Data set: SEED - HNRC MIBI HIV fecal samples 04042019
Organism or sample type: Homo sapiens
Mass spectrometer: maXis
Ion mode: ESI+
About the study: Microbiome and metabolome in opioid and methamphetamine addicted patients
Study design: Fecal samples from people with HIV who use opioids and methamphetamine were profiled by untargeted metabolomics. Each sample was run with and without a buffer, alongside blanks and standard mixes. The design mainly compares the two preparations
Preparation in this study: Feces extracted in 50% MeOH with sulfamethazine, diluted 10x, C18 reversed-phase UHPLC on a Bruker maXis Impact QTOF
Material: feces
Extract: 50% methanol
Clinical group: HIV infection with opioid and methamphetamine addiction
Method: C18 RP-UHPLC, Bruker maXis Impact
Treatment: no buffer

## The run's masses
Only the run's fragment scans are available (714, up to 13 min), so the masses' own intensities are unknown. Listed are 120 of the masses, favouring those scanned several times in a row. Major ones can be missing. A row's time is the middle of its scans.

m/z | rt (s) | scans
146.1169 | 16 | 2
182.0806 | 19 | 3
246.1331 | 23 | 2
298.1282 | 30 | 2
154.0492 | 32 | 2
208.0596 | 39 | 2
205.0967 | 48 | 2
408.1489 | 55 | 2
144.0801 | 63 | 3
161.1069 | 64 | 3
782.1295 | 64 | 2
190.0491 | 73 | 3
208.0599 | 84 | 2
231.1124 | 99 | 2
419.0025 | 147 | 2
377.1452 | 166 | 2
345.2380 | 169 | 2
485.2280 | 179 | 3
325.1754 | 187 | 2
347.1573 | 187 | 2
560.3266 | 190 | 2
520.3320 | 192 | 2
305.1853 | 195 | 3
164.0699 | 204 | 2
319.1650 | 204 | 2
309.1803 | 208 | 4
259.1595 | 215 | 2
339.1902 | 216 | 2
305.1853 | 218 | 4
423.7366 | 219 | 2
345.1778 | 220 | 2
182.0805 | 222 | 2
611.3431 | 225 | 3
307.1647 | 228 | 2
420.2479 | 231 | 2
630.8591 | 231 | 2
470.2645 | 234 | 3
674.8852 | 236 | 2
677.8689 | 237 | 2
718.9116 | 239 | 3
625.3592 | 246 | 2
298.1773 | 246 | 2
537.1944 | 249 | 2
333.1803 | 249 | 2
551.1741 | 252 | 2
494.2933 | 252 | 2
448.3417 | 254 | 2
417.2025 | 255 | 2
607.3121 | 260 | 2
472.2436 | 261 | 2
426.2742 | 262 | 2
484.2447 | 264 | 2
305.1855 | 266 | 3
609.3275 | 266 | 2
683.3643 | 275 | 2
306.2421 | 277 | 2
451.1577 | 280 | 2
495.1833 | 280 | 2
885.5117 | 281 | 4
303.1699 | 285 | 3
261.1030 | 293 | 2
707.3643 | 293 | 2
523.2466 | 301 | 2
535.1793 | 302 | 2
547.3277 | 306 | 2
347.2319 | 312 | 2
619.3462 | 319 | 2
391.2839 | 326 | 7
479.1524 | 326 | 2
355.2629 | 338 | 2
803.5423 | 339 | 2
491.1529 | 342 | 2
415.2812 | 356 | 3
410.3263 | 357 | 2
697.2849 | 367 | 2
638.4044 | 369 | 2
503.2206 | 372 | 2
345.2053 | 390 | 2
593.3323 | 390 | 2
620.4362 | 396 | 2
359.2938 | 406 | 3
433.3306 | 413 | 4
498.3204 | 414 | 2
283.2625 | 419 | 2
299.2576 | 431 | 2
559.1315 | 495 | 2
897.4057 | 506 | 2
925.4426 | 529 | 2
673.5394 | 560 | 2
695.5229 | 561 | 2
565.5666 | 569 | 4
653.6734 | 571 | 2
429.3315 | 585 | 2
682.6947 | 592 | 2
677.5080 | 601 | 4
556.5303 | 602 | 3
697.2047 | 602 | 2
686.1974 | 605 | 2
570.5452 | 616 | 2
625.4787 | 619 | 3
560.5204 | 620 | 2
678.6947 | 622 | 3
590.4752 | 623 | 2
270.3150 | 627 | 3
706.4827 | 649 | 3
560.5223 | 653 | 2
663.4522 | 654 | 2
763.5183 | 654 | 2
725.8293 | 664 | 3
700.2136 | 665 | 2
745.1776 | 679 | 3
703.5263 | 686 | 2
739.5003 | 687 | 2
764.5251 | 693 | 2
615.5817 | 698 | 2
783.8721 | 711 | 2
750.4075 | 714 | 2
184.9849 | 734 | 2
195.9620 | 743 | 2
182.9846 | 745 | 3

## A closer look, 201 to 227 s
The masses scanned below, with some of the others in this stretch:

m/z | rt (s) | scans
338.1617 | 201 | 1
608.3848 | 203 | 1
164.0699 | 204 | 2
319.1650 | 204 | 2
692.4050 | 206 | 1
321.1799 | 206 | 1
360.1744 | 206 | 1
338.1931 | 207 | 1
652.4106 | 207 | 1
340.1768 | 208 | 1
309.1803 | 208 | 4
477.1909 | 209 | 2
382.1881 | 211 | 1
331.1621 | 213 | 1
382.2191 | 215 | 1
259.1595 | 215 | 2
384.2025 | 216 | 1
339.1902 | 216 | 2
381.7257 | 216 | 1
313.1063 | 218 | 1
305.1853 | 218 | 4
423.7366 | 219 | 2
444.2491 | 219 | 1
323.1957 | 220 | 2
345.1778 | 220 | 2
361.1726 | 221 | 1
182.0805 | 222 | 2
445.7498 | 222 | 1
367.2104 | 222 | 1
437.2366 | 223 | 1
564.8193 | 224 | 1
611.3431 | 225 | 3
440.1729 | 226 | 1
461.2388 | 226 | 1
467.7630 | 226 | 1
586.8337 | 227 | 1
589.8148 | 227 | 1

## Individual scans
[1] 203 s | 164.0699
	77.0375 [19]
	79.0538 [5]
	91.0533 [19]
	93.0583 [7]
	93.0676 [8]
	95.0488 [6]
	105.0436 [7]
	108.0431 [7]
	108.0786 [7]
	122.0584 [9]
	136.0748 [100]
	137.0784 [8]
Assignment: Ion formula C9H10NO2+; adduct and structure open. (p = 0.99).
Peaks: 77.0375 C6H5+ (C3H5NO2 lost); 79.0538 C6H7+ (C3H3NO2 lost); 91.0533 C7H7+ (C2H3NO2 lost); 95.0488 C6H7O+ (C3H3NO lost); 108.0431 C6H6NO+ (C3H4O lost); 136.0748 C8H10NO+ (CO lost)

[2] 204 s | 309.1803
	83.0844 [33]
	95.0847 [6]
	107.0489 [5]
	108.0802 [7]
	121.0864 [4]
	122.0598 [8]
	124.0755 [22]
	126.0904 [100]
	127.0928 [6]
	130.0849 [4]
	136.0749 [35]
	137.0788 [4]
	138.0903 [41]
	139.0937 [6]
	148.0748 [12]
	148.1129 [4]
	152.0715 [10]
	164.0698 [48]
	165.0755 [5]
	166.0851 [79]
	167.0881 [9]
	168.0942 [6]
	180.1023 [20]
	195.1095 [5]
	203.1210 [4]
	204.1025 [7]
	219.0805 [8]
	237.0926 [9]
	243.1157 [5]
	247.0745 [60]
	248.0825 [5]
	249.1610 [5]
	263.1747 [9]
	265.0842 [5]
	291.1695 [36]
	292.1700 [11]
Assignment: Ion formula C16H25N2O4+; adduct and structure open. This scan alone may not settle the call. (p = 0.92).
Peaks: 83.0844 C6H11+; 95.0847 C7H11+; 107.0489 C7H7O+; 108.0802 C7H10N+; 122.0598 C7H8NO+; 124.0755 C7H10NO+; 126.0904 C7H12NO+; 136.0749 C8H10NO+; 138.0903 C8H12NO+; 148.0748 C9H10NO+; 164.0698 C9H10NO2+; 166.0851 C9H12NO2+; 263.1747 C15H23N2O2+ (CH2O2 lost); 291.1695 C16H23N2O3+ (H2O lost)

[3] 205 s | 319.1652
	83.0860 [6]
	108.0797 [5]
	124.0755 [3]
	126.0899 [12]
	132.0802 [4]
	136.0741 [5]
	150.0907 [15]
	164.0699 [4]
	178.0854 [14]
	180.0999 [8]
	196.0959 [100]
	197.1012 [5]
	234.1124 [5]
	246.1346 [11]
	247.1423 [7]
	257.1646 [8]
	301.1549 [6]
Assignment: Best ion formula, uncertain: C17H23N2O4+. This scan alone may not settle the call. (p = 0.69).
Peaks: 83.0860 C6H11+; 108.0797 C7H10N+; 126.0899 C7H12NO+; 132.0802 C9H10N+; 136.0741 C8H10NO+; 150.0907 C9H12NO+; 178.0854 C10H12NO2+; 196.0959 C10H14NO3+; 234.1124 C13H16NO3+ (C4H7NO lost); 246.1346 C14H18N2O2+•; 247.1423 C14H19N2O2+ (C3H4O2 lost); 257.1646 C16H21N2O+ (CH2O3 lost)

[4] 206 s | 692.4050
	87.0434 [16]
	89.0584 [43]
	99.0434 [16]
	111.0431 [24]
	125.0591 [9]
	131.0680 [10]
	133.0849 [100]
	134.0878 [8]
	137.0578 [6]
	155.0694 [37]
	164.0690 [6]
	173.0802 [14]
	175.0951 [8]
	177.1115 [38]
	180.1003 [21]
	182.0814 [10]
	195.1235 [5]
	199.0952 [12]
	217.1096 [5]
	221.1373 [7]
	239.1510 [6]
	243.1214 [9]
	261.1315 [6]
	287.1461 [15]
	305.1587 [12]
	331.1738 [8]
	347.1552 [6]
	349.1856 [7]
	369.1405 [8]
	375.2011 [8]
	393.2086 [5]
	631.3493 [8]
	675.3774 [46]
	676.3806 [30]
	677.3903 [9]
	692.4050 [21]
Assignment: Ion formula C30H62NO16+; adduct and structure open. (p = 0.95).
Peaks: 87.0434 C4H7O2+; 89.0584 C4H9O2+; 99.0434 C5H7O2+; 111.0431 C6H7O2+; 125.0591 C7H9O2+; 133.0849 C6H13O3+; 155.0694 C8H11O3+; 164.0690 C9H10NO2+; 173.0802 C8H13O4+; 175.0951 C8H15O4+; 177.1115 C8H17O4+; 180.1003 C10H14NO2+; 199.0952 C10H15O4+; 221.1373 C10H21O5+; 243.1214 C12H19O5+; 261.1315 C12H21O6+; 305.1587 C14H25O7+; 331.1738 C16H27O7+; 349.1856 C16H29O8+; 375.2011 C18H31O8+; 631.3493 C28H55O15+ (C2H7NO lost); 675.3774 C30H59O16+ (NH3 lost); 692.4050 precursor

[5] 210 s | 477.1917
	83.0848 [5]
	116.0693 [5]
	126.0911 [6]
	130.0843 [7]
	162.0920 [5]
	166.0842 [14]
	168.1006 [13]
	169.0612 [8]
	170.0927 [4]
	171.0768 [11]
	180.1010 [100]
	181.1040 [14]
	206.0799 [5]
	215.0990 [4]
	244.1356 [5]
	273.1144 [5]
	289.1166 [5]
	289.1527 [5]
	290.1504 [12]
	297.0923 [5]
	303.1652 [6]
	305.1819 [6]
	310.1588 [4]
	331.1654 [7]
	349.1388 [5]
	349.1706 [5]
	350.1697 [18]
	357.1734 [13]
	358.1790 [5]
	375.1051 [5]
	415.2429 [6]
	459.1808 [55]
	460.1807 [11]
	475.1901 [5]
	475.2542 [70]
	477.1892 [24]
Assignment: Neutral losses: H2O to 459.1808. By mass alone: 126.0911 C7H12NO+.

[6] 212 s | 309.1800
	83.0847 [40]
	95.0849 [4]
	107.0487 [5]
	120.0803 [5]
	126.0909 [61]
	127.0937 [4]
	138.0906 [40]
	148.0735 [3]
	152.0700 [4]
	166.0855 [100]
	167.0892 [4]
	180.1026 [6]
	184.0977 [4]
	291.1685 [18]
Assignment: Best ion formula, uncertain: C16H25N2O4+. This scan alone may not settle the call. (p = 0.70).
Peaks: 83.0847 C6H11+; 107.0487 C7H7O+; 120.0803 C8H10N+; 126.0909 C7H12NO+; 138.0906 C8H12NO+; 166.0855 C9H12NO2+; 291.1685 C16H23N2O3+ (H2O lost)

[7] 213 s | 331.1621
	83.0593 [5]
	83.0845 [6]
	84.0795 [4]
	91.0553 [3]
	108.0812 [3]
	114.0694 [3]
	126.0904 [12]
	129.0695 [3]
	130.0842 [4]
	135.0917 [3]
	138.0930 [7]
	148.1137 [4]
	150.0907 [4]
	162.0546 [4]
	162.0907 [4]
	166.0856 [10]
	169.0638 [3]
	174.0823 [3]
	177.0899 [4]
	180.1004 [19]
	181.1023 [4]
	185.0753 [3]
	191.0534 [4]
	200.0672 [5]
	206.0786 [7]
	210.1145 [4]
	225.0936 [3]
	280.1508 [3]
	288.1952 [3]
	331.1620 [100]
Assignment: Best ion formula, uncertain: C16H24N2NaO4+. (p = 0.52).
Peaks: 83.0593 C4H7N2+; 83.0845 C6H11+; 84.0795 C5H10N+; 108.0812 C7H10N+; 126.0904 C7H12NO+; 129.0695 C10H9+; 135.0917 C8H11N2+; 150.0907 C9H12NO+; 162.0546 C9H8NO2+; 162.0907 C10H12NO+; 166.0856 C9H12NO2+; 169.0638 C12H9O+; 177.0899 C11H13O2+; 180.1004 C10H14NO2+; 200.0672 C10H11NNaO2+; 206.0786 C9H13NNaO3+; 210.1145 C14H14N2+•; 331.1620 precursor

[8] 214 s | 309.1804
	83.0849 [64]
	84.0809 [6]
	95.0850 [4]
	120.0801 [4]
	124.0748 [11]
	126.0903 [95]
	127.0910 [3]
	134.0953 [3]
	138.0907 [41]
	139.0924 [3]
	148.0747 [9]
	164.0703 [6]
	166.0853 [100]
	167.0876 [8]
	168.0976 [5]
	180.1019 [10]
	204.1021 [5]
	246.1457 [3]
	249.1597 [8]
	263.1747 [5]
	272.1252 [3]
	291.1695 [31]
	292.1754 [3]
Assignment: Best ion formula, uncertain: C16H25N2O4+. This scan alone may not settle the call. (p = 0.84).
Peaks: 83.0849 C6H11+; 84.0809 C5H10N+; 95.0850 C7H11+; 120.0801 C8H10N+; 124.0748 C7H10NO+; 126.0903 C7H12NO+; 138.0907 C8H12NO+; 148.0747 C9H10NO+; 164.0703 C9H10NO2+; 166.0853 C9H12NO2+; 180.1019 C10H14NO2+; 249.1597 C14H21N2O2+ (C2H4O2 lost); 263.1747 C15H23N2O2+ (CH2O2 lost); 291.1695 C16H23N2O3+ (H2O lost)

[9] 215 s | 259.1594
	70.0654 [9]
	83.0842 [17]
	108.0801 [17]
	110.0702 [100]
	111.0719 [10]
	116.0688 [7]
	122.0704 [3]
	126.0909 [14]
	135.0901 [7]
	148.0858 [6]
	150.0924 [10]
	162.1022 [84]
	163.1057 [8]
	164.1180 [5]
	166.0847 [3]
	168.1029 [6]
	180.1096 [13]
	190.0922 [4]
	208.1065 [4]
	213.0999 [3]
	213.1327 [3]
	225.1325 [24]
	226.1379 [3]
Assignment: By mass alone: 126.0909 C7H12NO+, 110.0702 C5H8N3+, 108.0801 C7H10N+, 70.0654 C4H8N+.

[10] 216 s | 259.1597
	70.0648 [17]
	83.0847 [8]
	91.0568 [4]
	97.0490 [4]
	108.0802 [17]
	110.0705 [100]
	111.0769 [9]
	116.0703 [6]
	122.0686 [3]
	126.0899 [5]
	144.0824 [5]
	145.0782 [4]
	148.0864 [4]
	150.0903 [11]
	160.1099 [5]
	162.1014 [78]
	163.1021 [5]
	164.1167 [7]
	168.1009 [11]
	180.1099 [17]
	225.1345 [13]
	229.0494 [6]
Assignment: By mass alone: 110.0705 C5H8N3+, 108.0802 C7H10N+, 70.0648 C4H8N+.

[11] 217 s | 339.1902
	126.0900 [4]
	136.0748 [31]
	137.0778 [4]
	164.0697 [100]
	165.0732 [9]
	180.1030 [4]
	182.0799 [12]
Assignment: Formula candidates: C17H27N2O5+ 0.66. If C17H27N2O5+: assigned product ions: 182.0799 C9H12NO3+, 164.0697 C9H10NO2+, 136.0748 C8H10NO+, 126.0900 C7H12NO+.

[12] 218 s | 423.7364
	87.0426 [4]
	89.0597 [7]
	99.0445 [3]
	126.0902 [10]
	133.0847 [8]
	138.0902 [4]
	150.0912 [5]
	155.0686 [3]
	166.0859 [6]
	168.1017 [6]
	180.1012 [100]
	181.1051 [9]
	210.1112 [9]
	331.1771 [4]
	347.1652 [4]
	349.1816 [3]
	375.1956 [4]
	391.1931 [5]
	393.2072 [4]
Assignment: By mass alone: 168.1017 C9H14NO2+, 150.0912 C9H12NO+, 89.0597 C4H9O2+.

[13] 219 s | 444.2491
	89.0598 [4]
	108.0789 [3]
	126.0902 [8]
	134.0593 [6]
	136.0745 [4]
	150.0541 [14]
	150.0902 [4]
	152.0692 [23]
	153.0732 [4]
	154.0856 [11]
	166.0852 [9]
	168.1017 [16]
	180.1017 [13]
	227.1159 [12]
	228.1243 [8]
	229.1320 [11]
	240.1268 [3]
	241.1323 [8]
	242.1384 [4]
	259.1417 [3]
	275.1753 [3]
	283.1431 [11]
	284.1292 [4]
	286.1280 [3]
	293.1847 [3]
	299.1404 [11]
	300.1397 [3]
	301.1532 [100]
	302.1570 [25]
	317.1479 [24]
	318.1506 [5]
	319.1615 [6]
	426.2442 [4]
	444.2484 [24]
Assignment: Likely formula C24H33N3O5 ([M+H]+, ion C24H34N3O5+). (p = 0.89).
Peaks: 126.0902 C7H12NO+; 134.0593 C8H8NO+; 150.0541 C8H8NO2+; 152.0692 C8H10NO2+; 154.0856 C8H12NO2+; 166.0852 C9H12NO2+; 168.1017 C9H14NO2+; 180.1017 C10H14NO2+; 227.1159 C14H15N2O+; 229.1320 C14H17N2O+; 241.1323 C15H17N2O+; 283.1431 C17H19N2O2+; 299.1404 C22H19O+; 301.1532 C17H21N2O3+; 317.1479 C17H21N2O4+; 444.2484 precursor

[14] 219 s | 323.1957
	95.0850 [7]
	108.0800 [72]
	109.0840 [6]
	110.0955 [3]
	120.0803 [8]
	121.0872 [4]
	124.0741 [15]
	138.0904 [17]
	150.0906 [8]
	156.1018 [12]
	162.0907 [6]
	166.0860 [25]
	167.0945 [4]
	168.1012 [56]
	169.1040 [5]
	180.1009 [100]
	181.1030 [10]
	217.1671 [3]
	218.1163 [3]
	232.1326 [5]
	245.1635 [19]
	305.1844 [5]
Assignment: Best ion formula, uncertain: C17H27N2O4+. (p = 0.64).
Peaks: 95.0850 C7H11+; 108.0800 C7H10N+; 120.0803 C8H10N+; 138.0904 C8H12NO+; 150.0906 C9H12NO+; 156.1018 C8H14NO2+; 162.0907 C10H12NO+; 166.0860 C9H12NO2+; 168.1012 C9H14NO2+; 180.1009 C10H14NO2+; 232.1326 C14H18NO2+ (C3H9NO2 lost); 245.1635 C15H21N2O+ (C2H6O3 lost); 305.1844 C17H25N2O3+ (H2O lost)

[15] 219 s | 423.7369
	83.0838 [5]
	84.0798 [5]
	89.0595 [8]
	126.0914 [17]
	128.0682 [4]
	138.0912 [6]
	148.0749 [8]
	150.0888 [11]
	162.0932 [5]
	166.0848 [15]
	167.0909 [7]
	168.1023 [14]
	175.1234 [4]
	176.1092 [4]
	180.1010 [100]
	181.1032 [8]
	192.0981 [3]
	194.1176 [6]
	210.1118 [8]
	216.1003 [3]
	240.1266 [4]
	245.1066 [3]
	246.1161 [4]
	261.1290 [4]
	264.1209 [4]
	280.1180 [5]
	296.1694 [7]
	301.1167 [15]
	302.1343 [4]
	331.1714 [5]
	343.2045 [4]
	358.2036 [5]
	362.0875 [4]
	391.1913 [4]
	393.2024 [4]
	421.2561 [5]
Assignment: By mass alone: 138.0912 C8H12NO+, 126.0914 C7H12NO+, 89.0595 C4H9O2+.

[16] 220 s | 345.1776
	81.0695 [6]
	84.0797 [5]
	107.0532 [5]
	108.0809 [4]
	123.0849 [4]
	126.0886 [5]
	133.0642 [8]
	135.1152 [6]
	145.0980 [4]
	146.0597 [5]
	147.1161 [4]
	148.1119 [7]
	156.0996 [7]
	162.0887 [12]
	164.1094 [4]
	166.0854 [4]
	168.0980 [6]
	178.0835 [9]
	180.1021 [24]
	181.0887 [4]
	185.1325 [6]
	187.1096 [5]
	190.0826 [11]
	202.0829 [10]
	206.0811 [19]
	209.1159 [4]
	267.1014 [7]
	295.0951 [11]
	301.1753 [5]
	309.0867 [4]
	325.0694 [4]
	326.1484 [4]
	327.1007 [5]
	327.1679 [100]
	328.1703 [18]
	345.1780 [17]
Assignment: Best ion formula, uncertain: C17H26N2NaO4+. (p = 0.55).
Peaks: 81.0695 C6H9+; 84.0797 C5H10N+; 108.0809 C7H10N+; 126.0886 C5H13NNaO+; 133.0642 C9H9O+; 135.1152 C10H15+; 146.0597 C9H8NO+; 147.1161 C11H15+; 148.1119 C10H14N+; 156.0996 C6H15NNaO2+; 162.0887 C8H13NNaO+; 166.0854 C9H12NO2+; 168.0980 C7H15NNaO2+; 178.0835 C8H13NNaO2+; 180.1021 C10H14NO2+; 185.1325 C14H17+; 190.0826 C9H13NNaO2+; 202.0829 C10H13NNaO2+; 206.0811 C11H12NO3+; 209.1159 C12H17O3+; 327.1679 C17H24N2NaO3+ (H2O lost); 345.1780 precursor

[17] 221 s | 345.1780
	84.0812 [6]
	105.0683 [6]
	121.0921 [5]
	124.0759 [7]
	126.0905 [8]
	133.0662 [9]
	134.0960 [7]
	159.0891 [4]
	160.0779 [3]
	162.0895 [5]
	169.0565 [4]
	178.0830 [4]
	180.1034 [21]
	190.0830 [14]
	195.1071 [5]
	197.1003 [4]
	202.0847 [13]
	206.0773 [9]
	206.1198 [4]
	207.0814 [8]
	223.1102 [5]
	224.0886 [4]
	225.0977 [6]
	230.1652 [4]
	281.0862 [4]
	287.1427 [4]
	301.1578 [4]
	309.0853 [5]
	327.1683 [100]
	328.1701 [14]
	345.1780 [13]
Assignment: By mass alone: 134.0960 C9H12N+, 124.0759 C7H10NO+, 84.0812 C5H10N+.

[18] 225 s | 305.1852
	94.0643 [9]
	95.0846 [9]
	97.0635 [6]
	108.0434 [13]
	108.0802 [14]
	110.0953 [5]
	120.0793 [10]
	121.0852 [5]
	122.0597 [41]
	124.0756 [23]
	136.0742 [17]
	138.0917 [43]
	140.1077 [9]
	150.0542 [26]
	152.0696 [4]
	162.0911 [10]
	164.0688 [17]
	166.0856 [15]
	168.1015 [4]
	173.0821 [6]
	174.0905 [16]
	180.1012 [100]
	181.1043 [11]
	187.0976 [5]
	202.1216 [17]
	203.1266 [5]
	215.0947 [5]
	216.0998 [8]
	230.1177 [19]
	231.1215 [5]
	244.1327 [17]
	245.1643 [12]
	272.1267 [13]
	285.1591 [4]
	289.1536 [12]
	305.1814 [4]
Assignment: Ion formula C17H25N2O3+; adduct and structure open. This scan alone may not settle the call. (p = 0.95).
Peaks: 94.0643 C6H8N+; 95.0846 C7H11+; 97.0635 C6H9O+; 108.0434 C6H6NO+; 108.0802 C7H10N+; 110.0953 C7H12N+; 120.0793 C8H10N+; 121.0852 C5H13O3+; 122.0597 C7H8NO+; 124.0756 C7H10NO+; 136.0742 C8H10NO+; 138.0917 C8H12NO+; 150.0542 C8H8NO2+; 152.0696 C8H10NO2+; 162.0911 C10H12NO+; 166.0856 C9H12NO2+; 168.1015 C9H14NO2+; 174.0905 C11H12NO+; 180.1012 C10H14NO2+; 202.1216 C13H16NO+; 230.1177 C14H16NO2+ (C3H9NO lost); 244.1327 C15H18NO2+ (C2H7NO lost); 245.1643 C15H21N2O+ (C2H4O2 lost); 289.1536 C16H21N2O3+ (CH4 lost); 305.1814 precursor

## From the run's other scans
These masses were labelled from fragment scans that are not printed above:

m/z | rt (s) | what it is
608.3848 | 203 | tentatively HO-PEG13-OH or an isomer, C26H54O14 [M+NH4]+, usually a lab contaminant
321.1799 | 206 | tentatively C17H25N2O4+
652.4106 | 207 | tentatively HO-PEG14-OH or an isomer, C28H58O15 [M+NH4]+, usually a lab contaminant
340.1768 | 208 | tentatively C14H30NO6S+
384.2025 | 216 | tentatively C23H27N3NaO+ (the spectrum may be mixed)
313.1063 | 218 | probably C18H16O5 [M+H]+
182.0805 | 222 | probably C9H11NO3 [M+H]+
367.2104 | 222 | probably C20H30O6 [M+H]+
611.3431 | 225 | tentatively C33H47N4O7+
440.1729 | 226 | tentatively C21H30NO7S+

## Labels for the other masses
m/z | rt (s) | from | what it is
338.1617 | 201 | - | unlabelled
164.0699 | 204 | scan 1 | C9H10NO2+
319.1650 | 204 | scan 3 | tentatively C17H23N2O4+
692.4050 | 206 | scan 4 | C30H62NO16+
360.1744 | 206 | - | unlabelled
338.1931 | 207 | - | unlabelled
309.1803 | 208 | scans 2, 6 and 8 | probably C16H25N2O4+
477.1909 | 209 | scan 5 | unlabelled
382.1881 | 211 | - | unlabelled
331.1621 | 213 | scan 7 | tentatively C16H24N2NaO4+
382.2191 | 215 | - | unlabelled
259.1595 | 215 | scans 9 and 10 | unlabelled
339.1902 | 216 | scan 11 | unlabelled
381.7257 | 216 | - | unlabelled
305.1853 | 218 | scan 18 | probably C17H25N2O3+
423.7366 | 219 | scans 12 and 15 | unlabelled
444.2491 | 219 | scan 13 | probably C24H33N3O5 [M+H]+
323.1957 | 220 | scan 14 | tentatively C17H27N2O4+
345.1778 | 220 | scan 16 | tentatively C17H26N2NaO4+
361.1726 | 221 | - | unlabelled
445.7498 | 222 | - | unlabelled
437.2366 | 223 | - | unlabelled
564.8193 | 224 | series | likely a PEG-type polymer or detergent, in a series with steps of C2H4O
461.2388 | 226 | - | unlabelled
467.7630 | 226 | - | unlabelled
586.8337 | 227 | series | likely a PEG-type polymer or detergent, in a series with steps of C2H4O
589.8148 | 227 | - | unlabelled